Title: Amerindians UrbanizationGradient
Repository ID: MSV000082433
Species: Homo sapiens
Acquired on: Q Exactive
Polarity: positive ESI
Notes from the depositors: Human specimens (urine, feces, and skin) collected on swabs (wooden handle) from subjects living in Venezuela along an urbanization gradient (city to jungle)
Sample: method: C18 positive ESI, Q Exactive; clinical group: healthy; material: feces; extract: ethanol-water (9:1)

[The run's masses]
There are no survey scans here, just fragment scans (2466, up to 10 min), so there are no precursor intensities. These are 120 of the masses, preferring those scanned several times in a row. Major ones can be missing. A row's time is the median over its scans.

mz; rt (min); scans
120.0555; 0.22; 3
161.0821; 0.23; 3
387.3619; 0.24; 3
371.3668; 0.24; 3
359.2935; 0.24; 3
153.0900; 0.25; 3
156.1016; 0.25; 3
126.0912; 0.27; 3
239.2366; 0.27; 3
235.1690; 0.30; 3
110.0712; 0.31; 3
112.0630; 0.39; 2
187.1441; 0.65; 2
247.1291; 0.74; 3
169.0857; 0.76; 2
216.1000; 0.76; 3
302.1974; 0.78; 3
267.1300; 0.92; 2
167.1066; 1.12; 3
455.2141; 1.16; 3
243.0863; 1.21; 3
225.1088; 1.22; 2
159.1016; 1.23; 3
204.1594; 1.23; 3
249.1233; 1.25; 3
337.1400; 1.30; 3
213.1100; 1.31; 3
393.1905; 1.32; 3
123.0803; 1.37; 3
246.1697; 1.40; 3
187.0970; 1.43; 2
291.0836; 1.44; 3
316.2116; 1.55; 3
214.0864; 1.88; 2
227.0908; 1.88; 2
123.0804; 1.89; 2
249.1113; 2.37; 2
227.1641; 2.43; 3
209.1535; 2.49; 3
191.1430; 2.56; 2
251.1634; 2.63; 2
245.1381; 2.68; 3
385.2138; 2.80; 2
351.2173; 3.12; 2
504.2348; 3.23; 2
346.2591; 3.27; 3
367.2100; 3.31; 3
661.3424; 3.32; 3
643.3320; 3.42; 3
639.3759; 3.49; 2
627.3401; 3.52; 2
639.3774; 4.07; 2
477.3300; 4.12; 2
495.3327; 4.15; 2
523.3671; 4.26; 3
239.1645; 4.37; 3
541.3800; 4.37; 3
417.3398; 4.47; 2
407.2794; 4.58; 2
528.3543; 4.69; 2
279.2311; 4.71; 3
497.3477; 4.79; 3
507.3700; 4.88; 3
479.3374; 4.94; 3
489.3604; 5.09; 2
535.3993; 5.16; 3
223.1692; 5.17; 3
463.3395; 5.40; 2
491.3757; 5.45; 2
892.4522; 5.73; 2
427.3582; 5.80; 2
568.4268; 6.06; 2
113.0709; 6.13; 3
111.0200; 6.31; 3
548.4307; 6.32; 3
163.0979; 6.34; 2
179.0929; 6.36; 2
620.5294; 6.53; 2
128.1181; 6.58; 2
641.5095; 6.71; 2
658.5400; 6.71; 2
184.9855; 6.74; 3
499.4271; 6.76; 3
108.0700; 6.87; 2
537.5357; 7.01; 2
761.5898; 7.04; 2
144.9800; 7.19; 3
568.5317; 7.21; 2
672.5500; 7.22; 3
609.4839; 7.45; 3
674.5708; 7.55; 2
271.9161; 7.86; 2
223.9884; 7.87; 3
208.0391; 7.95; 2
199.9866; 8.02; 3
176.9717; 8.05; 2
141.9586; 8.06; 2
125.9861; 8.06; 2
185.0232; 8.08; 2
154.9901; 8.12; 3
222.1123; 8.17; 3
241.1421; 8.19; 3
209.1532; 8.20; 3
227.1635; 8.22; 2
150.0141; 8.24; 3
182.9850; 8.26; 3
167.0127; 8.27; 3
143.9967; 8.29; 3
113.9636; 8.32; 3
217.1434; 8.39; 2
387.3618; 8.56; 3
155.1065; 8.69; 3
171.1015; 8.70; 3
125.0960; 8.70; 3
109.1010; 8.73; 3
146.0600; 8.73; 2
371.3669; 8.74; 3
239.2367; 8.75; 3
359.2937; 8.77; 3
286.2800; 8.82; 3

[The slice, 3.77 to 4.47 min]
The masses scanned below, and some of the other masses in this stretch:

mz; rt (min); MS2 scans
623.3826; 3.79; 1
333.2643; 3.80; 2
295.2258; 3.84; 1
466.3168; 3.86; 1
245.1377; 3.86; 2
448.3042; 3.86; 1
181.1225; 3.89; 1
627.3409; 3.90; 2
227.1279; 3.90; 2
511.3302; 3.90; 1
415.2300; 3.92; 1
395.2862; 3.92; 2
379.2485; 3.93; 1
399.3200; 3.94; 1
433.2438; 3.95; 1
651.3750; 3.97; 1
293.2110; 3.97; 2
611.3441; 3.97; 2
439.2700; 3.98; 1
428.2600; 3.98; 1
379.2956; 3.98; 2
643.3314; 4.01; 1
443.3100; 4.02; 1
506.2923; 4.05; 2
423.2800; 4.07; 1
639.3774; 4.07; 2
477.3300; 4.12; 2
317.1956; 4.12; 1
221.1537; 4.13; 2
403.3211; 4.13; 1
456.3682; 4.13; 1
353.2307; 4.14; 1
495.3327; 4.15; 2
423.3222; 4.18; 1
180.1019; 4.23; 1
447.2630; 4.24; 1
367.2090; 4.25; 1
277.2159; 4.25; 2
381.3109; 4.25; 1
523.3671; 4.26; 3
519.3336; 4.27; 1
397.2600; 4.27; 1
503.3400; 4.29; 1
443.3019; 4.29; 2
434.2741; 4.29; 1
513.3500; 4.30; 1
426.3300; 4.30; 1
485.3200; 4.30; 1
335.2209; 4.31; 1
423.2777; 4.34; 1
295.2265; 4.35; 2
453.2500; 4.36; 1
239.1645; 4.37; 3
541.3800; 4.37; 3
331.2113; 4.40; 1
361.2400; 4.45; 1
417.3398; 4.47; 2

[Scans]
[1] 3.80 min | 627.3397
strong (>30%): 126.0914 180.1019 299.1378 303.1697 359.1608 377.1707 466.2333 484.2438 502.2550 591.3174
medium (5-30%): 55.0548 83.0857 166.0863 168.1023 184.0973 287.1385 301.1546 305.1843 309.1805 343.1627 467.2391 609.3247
Likely formula C33H46N4O8 ([M+H]+, ion C33H47N4O8+). (p = 0.90). Class: Tetrapyrroles and derivatives.
Peak assignments: 55.0548 C4H7+; 83.0857 C6H11+; 126.0914 C7H12NO+; 166.0863 C9H12NO2+; 168.1023 C9H14NO2+; 180.1019 C10H14NO2+; 184.0973 C9H14NO3+; 287.1385 C16H19N2O3+; 299.1378 C17H19N2O3+; 301.1546 C17H21N2O3+; 303.1697 C17H23N2O3+; 309.1805 C16H25N2O4+; 359.1608 C19H23N2O5+; 377.1707 C19H25N2O6+; 466.2333 C26H32N3O5+; 484.2438 C26H34N3O6+; 502.2550 C26H36N3O7+; 591.3174 C33H43N4O6+; 609.3247 C33H45N4O7+

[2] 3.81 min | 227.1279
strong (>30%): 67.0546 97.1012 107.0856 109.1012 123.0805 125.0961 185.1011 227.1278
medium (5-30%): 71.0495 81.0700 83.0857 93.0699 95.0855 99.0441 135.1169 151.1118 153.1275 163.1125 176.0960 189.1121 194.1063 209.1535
Likely formula C12H18O4 ([M+H]+, ion C12H19O4+). (p = 0.74).
Peak assignments: 67.0546 C5H7+; 71.0495 C4H7O+; 81.0700 C6H9+; 83.0857 C6H11+; 93.0699 C7H9+; 95.0855 C7H11+; 97.1012 C7H13+; 99.0441 C5H7O2+; 107.0856 C8H11+; 109.1012 C8H13+; 123.0805 C8H11O+; 125.0961 C8H13O+; 151.1118 C10H15O+; 153.1275 C10H17O+; 163.1125 C11H15O+; 189.1121 C9H17O4+; 227.1278 C12H19O4+ (precursor)

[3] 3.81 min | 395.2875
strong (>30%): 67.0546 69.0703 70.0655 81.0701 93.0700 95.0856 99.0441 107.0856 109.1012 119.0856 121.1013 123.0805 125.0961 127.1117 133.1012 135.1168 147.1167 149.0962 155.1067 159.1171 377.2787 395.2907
Best ion formula, uncertain: C22H39N2O4+. (p = 0.72).
Peak assignments: 67.0546 C5H7+; 69.0703 C5H9+; 70.0655 C4H8N+; 81.0701 C6H9+; 93.0700 C7H9+; 95.0856 C7H11+; 99.0441 C5H7O2+; 107.0856 C8H11+; 109.1012 C8H13+; 119.0856 C9H11+; 123.0805 C8H11O+; 125.0961 C8H13O+; 127.1117 C8H15O+; 147.1167 C11H15+; 149.0962 C10H13O+; 155.1067 C9H15O2+; 159.1171 C12H15+; 377.2787 C22H37N2O3+; 395.2907 C22H39N2O4+ (precursor)

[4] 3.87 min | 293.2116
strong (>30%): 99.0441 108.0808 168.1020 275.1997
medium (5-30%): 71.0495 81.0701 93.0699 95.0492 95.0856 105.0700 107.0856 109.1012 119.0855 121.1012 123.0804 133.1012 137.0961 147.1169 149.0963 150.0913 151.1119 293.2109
Composition C18H29O3+; not identified further. (p = 0.97).
Peak assignments: 71.0495 C4H7O+; 81.0701 C6H9+; 93.0699 C7H9+; 95.0492 C6H7O+; 95.0856 C7H11+; 99.0441 C5H7O2+; 105.0700 C8H9+; 107.0856 C8H11+; 109.1012 C8H13+; 119.0855 C9H11+; 123.0804 C8H11O+; 137.0961 C9H13O+; 147.1169 C11H15+; 149.0963 C10H13O+; 151.1119 C10H15O+; 275.1997 C18H27O2+; 293.2109 C18H29O3+ (precursor)

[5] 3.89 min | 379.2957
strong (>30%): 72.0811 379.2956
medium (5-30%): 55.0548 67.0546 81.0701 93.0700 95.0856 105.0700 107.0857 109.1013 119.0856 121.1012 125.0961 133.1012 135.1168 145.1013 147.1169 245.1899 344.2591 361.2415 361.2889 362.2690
Likely formula C22H38N2O3 ([M+H]+, ion C22H39N2O3+). (p = 0.80).
Peak assignments: 55.0548 C4H7+; 67.0546 C5H7+; 72.0811 C4H10N+; 81.0701 C6H9+; 93.0700 C7H9+; 95.0856 C7H11+; 105.0700 C8H9+; 107.0857 C8H11+; 109.1013 C8H13+; 119.0856 C9H11+; 125.0961 C8H13O+; 145.1013 C11H13+; 147.1169 C11H15+; 245.1899 C17H25O+; 344.2591 C22H34NO2+; 362.2690 C22H36NO3+; 379.2956 C22H39N2O3+ (precursor)

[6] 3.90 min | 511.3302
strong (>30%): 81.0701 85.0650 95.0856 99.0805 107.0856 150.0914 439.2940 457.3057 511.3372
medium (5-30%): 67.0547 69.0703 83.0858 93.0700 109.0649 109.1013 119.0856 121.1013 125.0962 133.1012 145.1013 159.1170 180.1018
Fragments with one fitting formula: 159.1170 C12H15+, 145.1013 C11H13+, 119.0856 C9H11+, 109.1013 C8H13+, 107.0856 C8H11+, 95.0856 C7H11+, 93.0700 C7H9+, 83.0858 C6H11+, 81.0701 C6H9+, 69.0703 C5H9+, 67.0547 C5H7+.

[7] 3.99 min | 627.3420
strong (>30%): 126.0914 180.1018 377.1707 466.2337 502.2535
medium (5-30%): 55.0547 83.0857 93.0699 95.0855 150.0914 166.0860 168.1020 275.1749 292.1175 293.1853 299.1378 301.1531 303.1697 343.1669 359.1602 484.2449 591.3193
Likely formula C33H46N4O8 ([M+H]+, ion C33H47N4O8+). (p = 0.89). Class: Tetrapyrroles and derivatives.
Peak assignments: 55.0547 C4H7+; 83.0857 C6H11+; 93.0699 C7H9+; 95.0855 C7H11+; 126.0914 C7H12NO+; 150.0914 C9H12NO+; 166.0860 C9H12NO2+; 168.1020 C9H14NO2+; 180.1018 C10H14NO2+; 275.1749 C16H23N2O2+; 292.1175 C15H18NO5+; 293.1853 C16H25N2O3+; 299.1378 C17H19N2O3+; 301.1531 C17H21N2O3+; 303.1697 C17H23N2O3+; 343.1669 C19H23N2O4+; 359.1602 C19H23N2O5+; 377.1707 C19H25N2O6+; 466.2337 C26H32N3O5+; 484.2449 C26H34N3O6+; 502.2535 C26H36N3O7+; 591.3193 C33H43N4O6+

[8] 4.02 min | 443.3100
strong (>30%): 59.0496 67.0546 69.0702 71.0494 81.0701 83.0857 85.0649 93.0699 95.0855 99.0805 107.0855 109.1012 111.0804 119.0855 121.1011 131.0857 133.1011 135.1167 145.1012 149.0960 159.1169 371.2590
Fragments with one fitting formula: 159.1169 C12H15+, 145.1012 C11H13+, 131.0857 C10H11+, 119.0855 C9H11+, 109.1012 C8H13+, 107.0855 C8H11+, 95.0855 C7H11+, 93.0699 C7H9+, 83.0857 C6H11+, 81.0701 C6H9+, 71.0494 C4H7O+, 69.0702 C5H9+, 67.0546 C5H7+, 59.0496 C3H7O+. Tentative formulas, best first: C23H43N2O6+ 0.16.

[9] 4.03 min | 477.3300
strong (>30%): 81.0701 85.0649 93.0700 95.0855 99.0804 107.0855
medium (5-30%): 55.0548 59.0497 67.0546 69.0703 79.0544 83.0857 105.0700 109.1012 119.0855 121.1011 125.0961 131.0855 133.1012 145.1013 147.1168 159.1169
Fragments with one fitting formula: 159.1169 C12H15+, 147.1168 C11H15+, 145.1013 C11H13+, 131.0855 C10H11+, 119.0855 C9H11+, 109.1012 C8H13+, 107.0855 C8H11+, 105.0700 C8H9+, 95.0855 C7H11+, 93.0700 C7H9+, 83.0857 C6H11+, 81.0701 C6H9+, 79.0544 C6H7+, 69.0703 C5H9+, 67.0546 C5H7+, 59.0497 C3H7O+, 55.0548 C4H7+. Tentative formulas, best first: C27H45N2O5+ 0.12.

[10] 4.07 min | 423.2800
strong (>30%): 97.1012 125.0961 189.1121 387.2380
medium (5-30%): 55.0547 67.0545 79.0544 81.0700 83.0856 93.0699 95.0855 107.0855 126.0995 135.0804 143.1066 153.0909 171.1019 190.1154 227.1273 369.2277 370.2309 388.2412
Best ion formula, uncertain: C20H40NO8+. The selected precursor is its M+1 isotope peak. (p = 0.56)

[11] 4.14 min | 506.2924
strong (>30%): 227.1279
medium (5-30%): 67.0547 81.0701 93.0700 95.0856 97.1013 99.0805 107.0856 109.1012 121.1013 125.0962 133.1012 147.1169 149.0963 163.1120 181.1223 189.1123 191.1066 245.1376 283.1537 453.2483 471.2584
Likely formula C24H40O10 ([M+NH4]+, ion C24H44NO10+). (p = 0.86).
Peak assignments: 67.0547 C5H7+; 81.0701 C6H9+; 93.0700 C7H9+; 95.0856 C7H11+; 97.1013 C7H13+; 99.0805 C6H11O+; 107.0856 C8H11+; 109.1012 C8H13+; 125.0962 C8H13O+; 147.1169 C11H15+; 149.0963 C10H13O+; 163.1120 C11H15O+; 181.1223 C11H17O2+; 189.1123 C9H17O4+; 191.1066 C12H15O2+; 227.1279 C12H19O4+; 245.1376 C12H21O5+; 283.1537 C15H23O5+; 453.2483 C24H37O8+; 471.2584 C24H39O9+

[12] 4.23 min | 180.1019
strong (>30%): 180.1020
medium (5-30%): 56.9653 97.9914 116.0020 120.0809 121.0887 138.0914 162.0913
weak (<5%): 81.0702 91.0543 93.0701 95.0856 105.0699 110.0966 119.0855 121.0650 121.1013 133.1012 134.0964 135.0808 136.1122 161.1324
Composition C10H14NO2+; not identified further. (p = 0.99).
Peak assignments: 81.0702 C6H9+; 91.0543 C7H7+; 93.0701 C7H9+; 95.0856 C7H11+; 105.0699 C8H9+; 110.0966 C7H12N+; 119.0855 C9H11+; 120.0809 C8H10N+; 121.0650 C8H9O+; 134.0964 C9H12N+; 135.0808 C9H11O+; 136.1122 C9H14N+; 138.0914 C8H12NO+; 162.0913 C10H12NO+; 180.1020 C10H14NO2+ (precursor)

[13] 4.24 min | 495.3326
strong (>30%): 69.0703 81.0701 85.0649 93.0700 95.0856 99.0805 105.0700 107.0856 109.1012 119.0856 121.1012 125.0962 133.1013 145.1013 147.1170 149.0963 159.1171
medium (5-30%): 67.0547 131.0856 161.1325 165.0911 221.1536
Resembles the [M+H]+ spectrum of carbenoxolone (CC1(C(=O)O)CCC2(C)CCC3(C)C(=CC(=O)C4C5(C)CCC(OC(=O)CCC(=O)O)C(C)(C)C5CCC43C)C2C1, m/z 571.3629); the precursor differs by -C6H4. (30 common, 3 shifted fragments) Ion C28H47O7+, neutral C28H46O7. The link is tentative.
Peak assignments: 67.0547 C5H7+; 69.0703 C5H9+; 81.0701 C6H9+; 85.0649 C5H9O+; 93.0700 C7H9+; 95.0856 C7H11+; 99.0805 C6H11O+; 105.0700 C8H9+; 107.0856 C8H11+; 109.1012 C8H13+; 119.0856 C9H11+; 131.0856 C10H11+; 145.1013 C11H13+; 147.1170 C11H15+; 149.0963 C10H13O+; 159.1171 C12H15+; 161.1325 C12H17+

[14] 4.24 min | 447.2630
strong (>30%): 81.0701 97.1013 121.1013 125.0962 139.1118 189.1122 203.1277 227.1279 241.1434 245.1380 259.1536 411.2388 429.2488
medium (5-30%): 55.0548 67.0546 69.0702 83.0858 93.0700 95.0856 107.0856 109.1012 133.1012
Fragments with one fitting formula: 109.1012 C8H13+, 107.0856 C8H11+, 97.1013 C7H13+, 95.0856 C7H11+, 93.0700 C7H9+, 83.0858 C6H11+, 81.0701 C6H9+, 69.0702 C5H9+, 67.0546 C5H7+, 55.0548 C4H7+.

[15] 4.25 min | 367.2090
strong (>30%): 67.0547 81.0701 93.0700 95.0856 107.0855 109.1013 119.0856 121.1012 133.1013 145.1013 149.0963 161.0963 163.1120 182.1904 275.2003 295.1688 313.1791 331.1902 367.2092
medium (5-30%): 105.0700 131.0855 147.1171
Best ion formula, uncertain: C20H31O6+. This scan alone may not settle the call. (p = 0.78).
Peak assignments: 67.0547 C5H7+; 81.0701 C6H9+; 93.0700 C7H9+; 95.0856 C7H11+; 105.0700 C8H9+; 107.0855 C8H11+; 109.1013 C8H13+; 119.0856 C9H11+; 131.0855 C10H11+; 145.1013 C11H13+; 147.1171 C11H15+; 149.0963 C10H13O+; 161.0963 C11H13O+; 163.1120 C11H15O+; 275.2003 C18H27O2+; 295.1688 C20H23O2+; 313.1791 C20H25O3+; 331.1902 C20H27O4+; 367.2092 C20H31O6+ (precursor)

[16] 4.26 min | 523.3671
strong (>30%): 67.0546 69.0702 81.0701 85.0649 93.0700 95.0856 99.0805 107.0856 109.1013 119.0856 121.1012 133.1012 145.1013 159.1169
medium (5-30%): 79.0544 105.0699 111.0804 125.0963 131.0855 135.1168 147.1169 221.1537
Fragments with one fitting formula: 159.1169 C12H15+, 147.1169 C11H15+, 145.1013 C11H13+, 131.0855 C10H11+, 119.0856 C9H11+, 109.1013 C8H13+, 107.0856 C8H11+, 105.0699 C8H9+, 95.0856 C7H11+, 93.0700 C7H9+, 81.0701 C6H9+, 79.0544 C6H7+, 69.0702 C5H9+, 67.0546 C5H7+. Tentative formulas, best first: C36H47N2O+ 0.09.

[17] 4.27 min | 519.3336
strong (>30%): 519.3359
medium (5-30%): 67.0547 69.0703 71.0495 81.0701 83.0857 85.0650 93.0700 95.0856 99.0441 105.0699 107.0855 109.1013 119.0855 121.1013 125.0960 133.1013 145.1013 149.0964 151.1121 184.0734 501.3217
Precursor loses H2O to 501.3217. Fragments with one fitting formula: 151.1121 C10H15O+, 145.1013 C11H13+, 119.0855 C9H11+, 109.1013 C8H13+, 107.0855 C8H11+, 105.0699 C8H9+, 95.0856 C7H11+, 93.0700 C7H9+, 83.0857 C6H11+, 81.0701 C6H9+, 71.0495 C4H7O+, 69.0703 C5H9+, 67.0547 C5H7+. Tentative formulas, best first: C29H48N2O4P+ 0.09.

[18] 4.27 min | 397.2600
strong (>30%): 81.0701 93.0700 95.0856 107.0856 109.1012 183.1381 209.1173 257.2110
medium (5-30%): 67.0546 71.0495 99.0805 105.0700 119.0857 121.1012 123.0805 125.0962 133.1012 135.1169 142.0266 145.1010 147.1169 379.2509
Likely formula C22H36O6 ([M+H]+, ion C22H37O6+). (p = 0.73).
Peak assignments: 67.0546 C5H7+; 71.0495 C4H7O+; 81.0701 C6H9+; 93.0700 C7H9+; 95.0856 C7H11+; 99.0805 C6H11O+; 105.0700 C8H9+; 107.0856 C8H11+; 109.1012 C8H13+; 119.0857 C9H11+; 123.0805 C8H11O+; 125.0962 C8H13O+; 142.0266 C6H6O4+•; 145.1010 C11H13+; 147.1169 C11H15+; 183.1381 C11H19O2+; 209.1173 C12H17O3+; 257.2110 C15H29O3+

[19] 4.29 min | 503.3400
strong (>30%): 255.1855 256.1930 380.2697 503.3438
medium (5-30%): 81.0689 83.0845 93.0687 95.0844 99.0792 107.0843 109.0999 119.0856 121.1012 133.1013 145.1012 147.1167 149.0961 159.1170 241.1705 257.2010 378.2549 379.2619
Fragments with one fitting formula: 159.1170 C12H15+, 147.1167 C11H15+, 145.1012 C11H13+, 119.0856 C9H11+.

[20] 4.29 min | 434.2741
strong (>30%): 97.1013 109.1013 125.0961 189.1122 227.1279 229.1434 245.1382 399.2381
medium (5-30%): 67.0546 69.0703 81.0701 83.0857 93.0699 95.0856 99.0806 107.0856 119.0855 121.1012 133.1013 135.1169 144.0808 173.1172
Likely formula C21H36O8 ([M+NH4]+, ion C21H40NO8+). (p = 0.96).
Peak assignments: 67.0546 C5H7+; 69.0703 C5H9+; 81.0701 C6H9+; 83.0857 C6H11+; 93.0699 C7H9+; 95.0856 C7H11+; 97.1013 C7H13+; 99.0806 C6H11O+; 107.0856 C8H11+; 109.1013 C8H13+; 119.0855 C9H11+; 125.0961 C8H13O+; 173.1172 C9H17O3+; 189.1122 C9H17O4+; 227.1279 C12H19O4+; 229.1434 C12H21O4+; 245.1382 C12H21O5+; 399.2381 C21H35O7+

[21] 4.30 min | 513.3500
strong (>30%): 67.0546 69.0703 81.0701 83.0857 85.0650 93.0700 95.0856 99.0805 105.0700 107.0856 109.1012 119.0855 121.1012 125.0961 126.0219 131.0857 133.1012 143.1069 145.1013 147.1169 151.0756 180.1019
Fragments with one fitting formula: 147.1169 C11H15+, 145.1013 C11H13+, 131.0857 C10H11+, 119.0855 C9H11+, 109.1012 C8H13+, 107.0856 C8H11+, 105.0700 C8H9+, 95.0856 C7H11+, 93.0700 C7H9+, 83.0857 C6H11+, 81.0701 C6H9+, 69.0703 C5H9+, 67.0546 C5H7+.

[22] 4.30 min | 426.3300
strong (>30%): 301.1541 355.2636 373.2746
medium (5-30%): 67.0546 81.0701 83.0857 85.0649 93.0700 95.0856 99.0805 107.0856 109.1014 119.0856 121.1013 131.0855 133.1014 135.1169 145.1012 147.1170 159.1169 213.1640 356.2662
Fragments with one fitting formula: 159.1169 C12H15+, 147.1170 C11H15+, 145.1012 C11H13+, 131.0855 C10H11+, 119.0856 C9H11+, 109.1014 C8H13+, 107.0856 C8H11+, 95.0856 C7H11+, 93.0700 C7H9+, 83.0857 C6H11+, 81.0701 C6H9+, 67.0546 C5H7+.

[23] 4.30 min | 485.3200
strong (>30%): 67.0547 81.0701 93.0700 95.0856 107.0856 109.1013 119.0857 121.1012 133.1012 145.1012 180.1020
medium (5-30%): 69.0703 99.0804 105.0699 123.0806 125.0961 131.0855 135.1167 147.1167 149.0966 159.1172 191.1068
Fragments with one fitting formula: 159.1172 C12H15+, 149.0966 C10H13O+, 147.1167 C11H15+, 145.1012 C11H13+, 131.0855 C10H11+, 119.0857 C9H11+, 109.1013 C8H13+, 107.0856 C8H11+, 105.0699 C8H9+, 95.0856 C7H11+, 93.0700 C7H9+, 81.0701 C6H9+, 69.0703 C5H9+, 67.0547 C5H7+. Tentative formulas, best first: C25H45N2O7+ 0.09.

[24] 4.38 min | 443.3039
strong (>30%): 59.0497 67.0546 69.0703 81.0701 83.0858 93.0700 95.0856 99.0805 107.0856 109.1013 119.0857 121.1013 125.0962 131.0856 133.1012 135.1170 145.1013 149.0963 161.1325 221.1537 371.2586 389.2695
Fragments with one fitting formula: 161.1325 C12H17+, 145.1013 C11H13+, 131.0856 C10H11+, 119.0857 C9H11+, 109.1013 C8H13+, 107.0856 C8H11+, 95.0856 C7H11+, 93.0700 C7H9+, 83.0858 C6H11+, 81.0701 C6H9+, 69.0703 C5H9+, 67.0546 C5H7+, 59.0497 C3H7O+. Tentative formulas, best first: C30H39N2O+ 0.10.

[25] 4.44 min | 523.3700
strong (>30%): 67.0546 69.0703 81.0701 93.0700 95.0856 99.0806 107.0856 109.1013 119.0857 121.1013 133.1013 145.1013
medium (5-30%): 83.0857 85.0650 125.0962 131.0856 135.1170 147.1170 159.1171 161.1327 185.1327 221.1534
Fragments with one fitting formula: 161.1327 C12H17+, 159.1171 C12H15+, 147.1170 C11H15+, 145.1013 C11H13+, 131.0856 C10H11+, 119.0857 C9H11+, 109.1013 C8H13+, 107.0856 C8H11+, 95.0856 C7H11+, 93.0700 C7H9+, 83.0857 C6H11+, 81.0701 C6H9+, 69.0703 C5H9+, 67.0546 C5H7+.

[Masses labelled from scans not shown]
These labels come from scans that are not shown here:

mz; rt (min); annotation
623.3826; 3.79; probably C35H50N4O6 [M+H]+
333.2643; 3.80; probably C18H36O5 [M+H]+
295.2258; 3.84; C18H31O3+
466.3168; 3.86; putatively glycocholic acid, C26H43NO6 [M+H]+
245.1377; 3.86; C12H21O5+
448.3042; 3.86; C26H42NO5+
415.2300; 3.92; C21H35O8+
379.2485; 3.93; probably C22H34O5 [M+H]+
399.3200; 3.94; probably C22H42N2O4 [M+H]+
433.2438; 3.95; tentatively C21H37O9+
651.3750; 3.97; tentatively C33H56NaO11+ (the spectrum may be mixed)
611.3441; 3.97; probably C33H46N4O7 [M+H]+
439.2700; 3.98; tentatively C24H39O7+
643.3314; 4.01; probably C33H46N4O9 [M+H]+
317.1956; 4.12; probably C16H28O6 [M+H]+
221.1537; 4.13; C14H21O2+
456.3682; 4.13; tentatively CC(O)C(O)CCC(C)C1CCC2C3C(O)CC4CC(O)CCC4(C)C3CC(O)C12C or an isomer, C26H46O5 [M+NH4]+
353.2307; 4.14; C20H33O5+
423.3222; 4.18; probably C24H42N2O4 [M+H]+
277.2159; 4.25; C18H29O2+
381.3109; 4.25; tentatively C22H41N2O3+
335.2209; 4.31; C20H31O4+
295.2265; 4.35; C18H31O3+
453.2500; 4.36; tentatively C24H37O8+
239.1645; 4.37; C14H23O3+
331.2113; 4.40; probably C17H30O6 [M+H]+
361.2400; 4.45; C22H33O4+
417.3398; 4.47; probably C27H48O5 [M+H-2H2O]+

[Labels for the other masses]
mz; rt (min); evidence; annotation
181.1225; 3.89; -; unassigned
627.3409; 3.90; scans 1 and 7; probably C33H46N4O8 [M+H]+
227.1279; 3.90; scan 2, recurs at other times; probably C12H18O4 [M+H]+ (perhaps background, or a peak's tail)
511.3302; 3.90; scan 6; unassigned
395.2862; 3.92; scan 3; tentatively C22H39N2O4+
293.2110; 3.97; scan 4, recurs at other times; C18H29O3+ (perhaps background, or a peak's tail)
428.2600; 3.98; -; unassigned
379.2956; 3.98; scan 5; probably C22H38N2O3 [M+H]+
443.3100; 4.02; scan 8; unassigned
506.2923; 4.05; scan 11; probably C24H40O10 [M+NH4]+
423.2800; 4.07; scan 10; perhaps an isotope peak of C20H40NO8+
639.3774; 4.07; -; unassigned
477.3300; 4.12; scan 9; unassigned
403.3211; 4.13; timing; probably [M+H-2H2O]+ of the molecule that gives 456.3682 (C26H46O5)
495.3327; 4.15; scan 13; probably C28H46O7 [M+H]+
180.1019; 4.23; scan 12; C10H14NO2+
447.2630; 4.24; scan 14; unassigned
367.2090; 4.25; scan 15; tentatively C20H31O6+
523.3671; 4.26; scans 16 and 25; unassigned
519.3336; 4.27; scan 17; unassigned
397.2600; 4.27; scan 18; probably C22H36O6 [M+H]+
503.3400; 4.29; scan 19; unassigned
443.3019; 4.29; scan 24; unassigned
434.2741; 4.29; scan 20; probably C21H36O8 [M+NH4]+
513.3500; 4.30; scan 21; unassigned
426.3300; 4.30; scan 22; unassigned
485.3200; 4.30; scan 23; unassigned
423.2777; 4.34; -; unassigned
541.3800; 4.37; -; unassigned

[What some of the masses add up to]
- At 4.13 min, 2 masses probably come from one molecule, tentatively CC(O)C(O)CCC(C)C1CCC2C3C(O)CC4CC(O)CCC4(C)C3CC(O)C12C or an isomer (C26H46O5): 456.3682 [M+NH4]+ and 403.3211 [M+H-2H2O]+.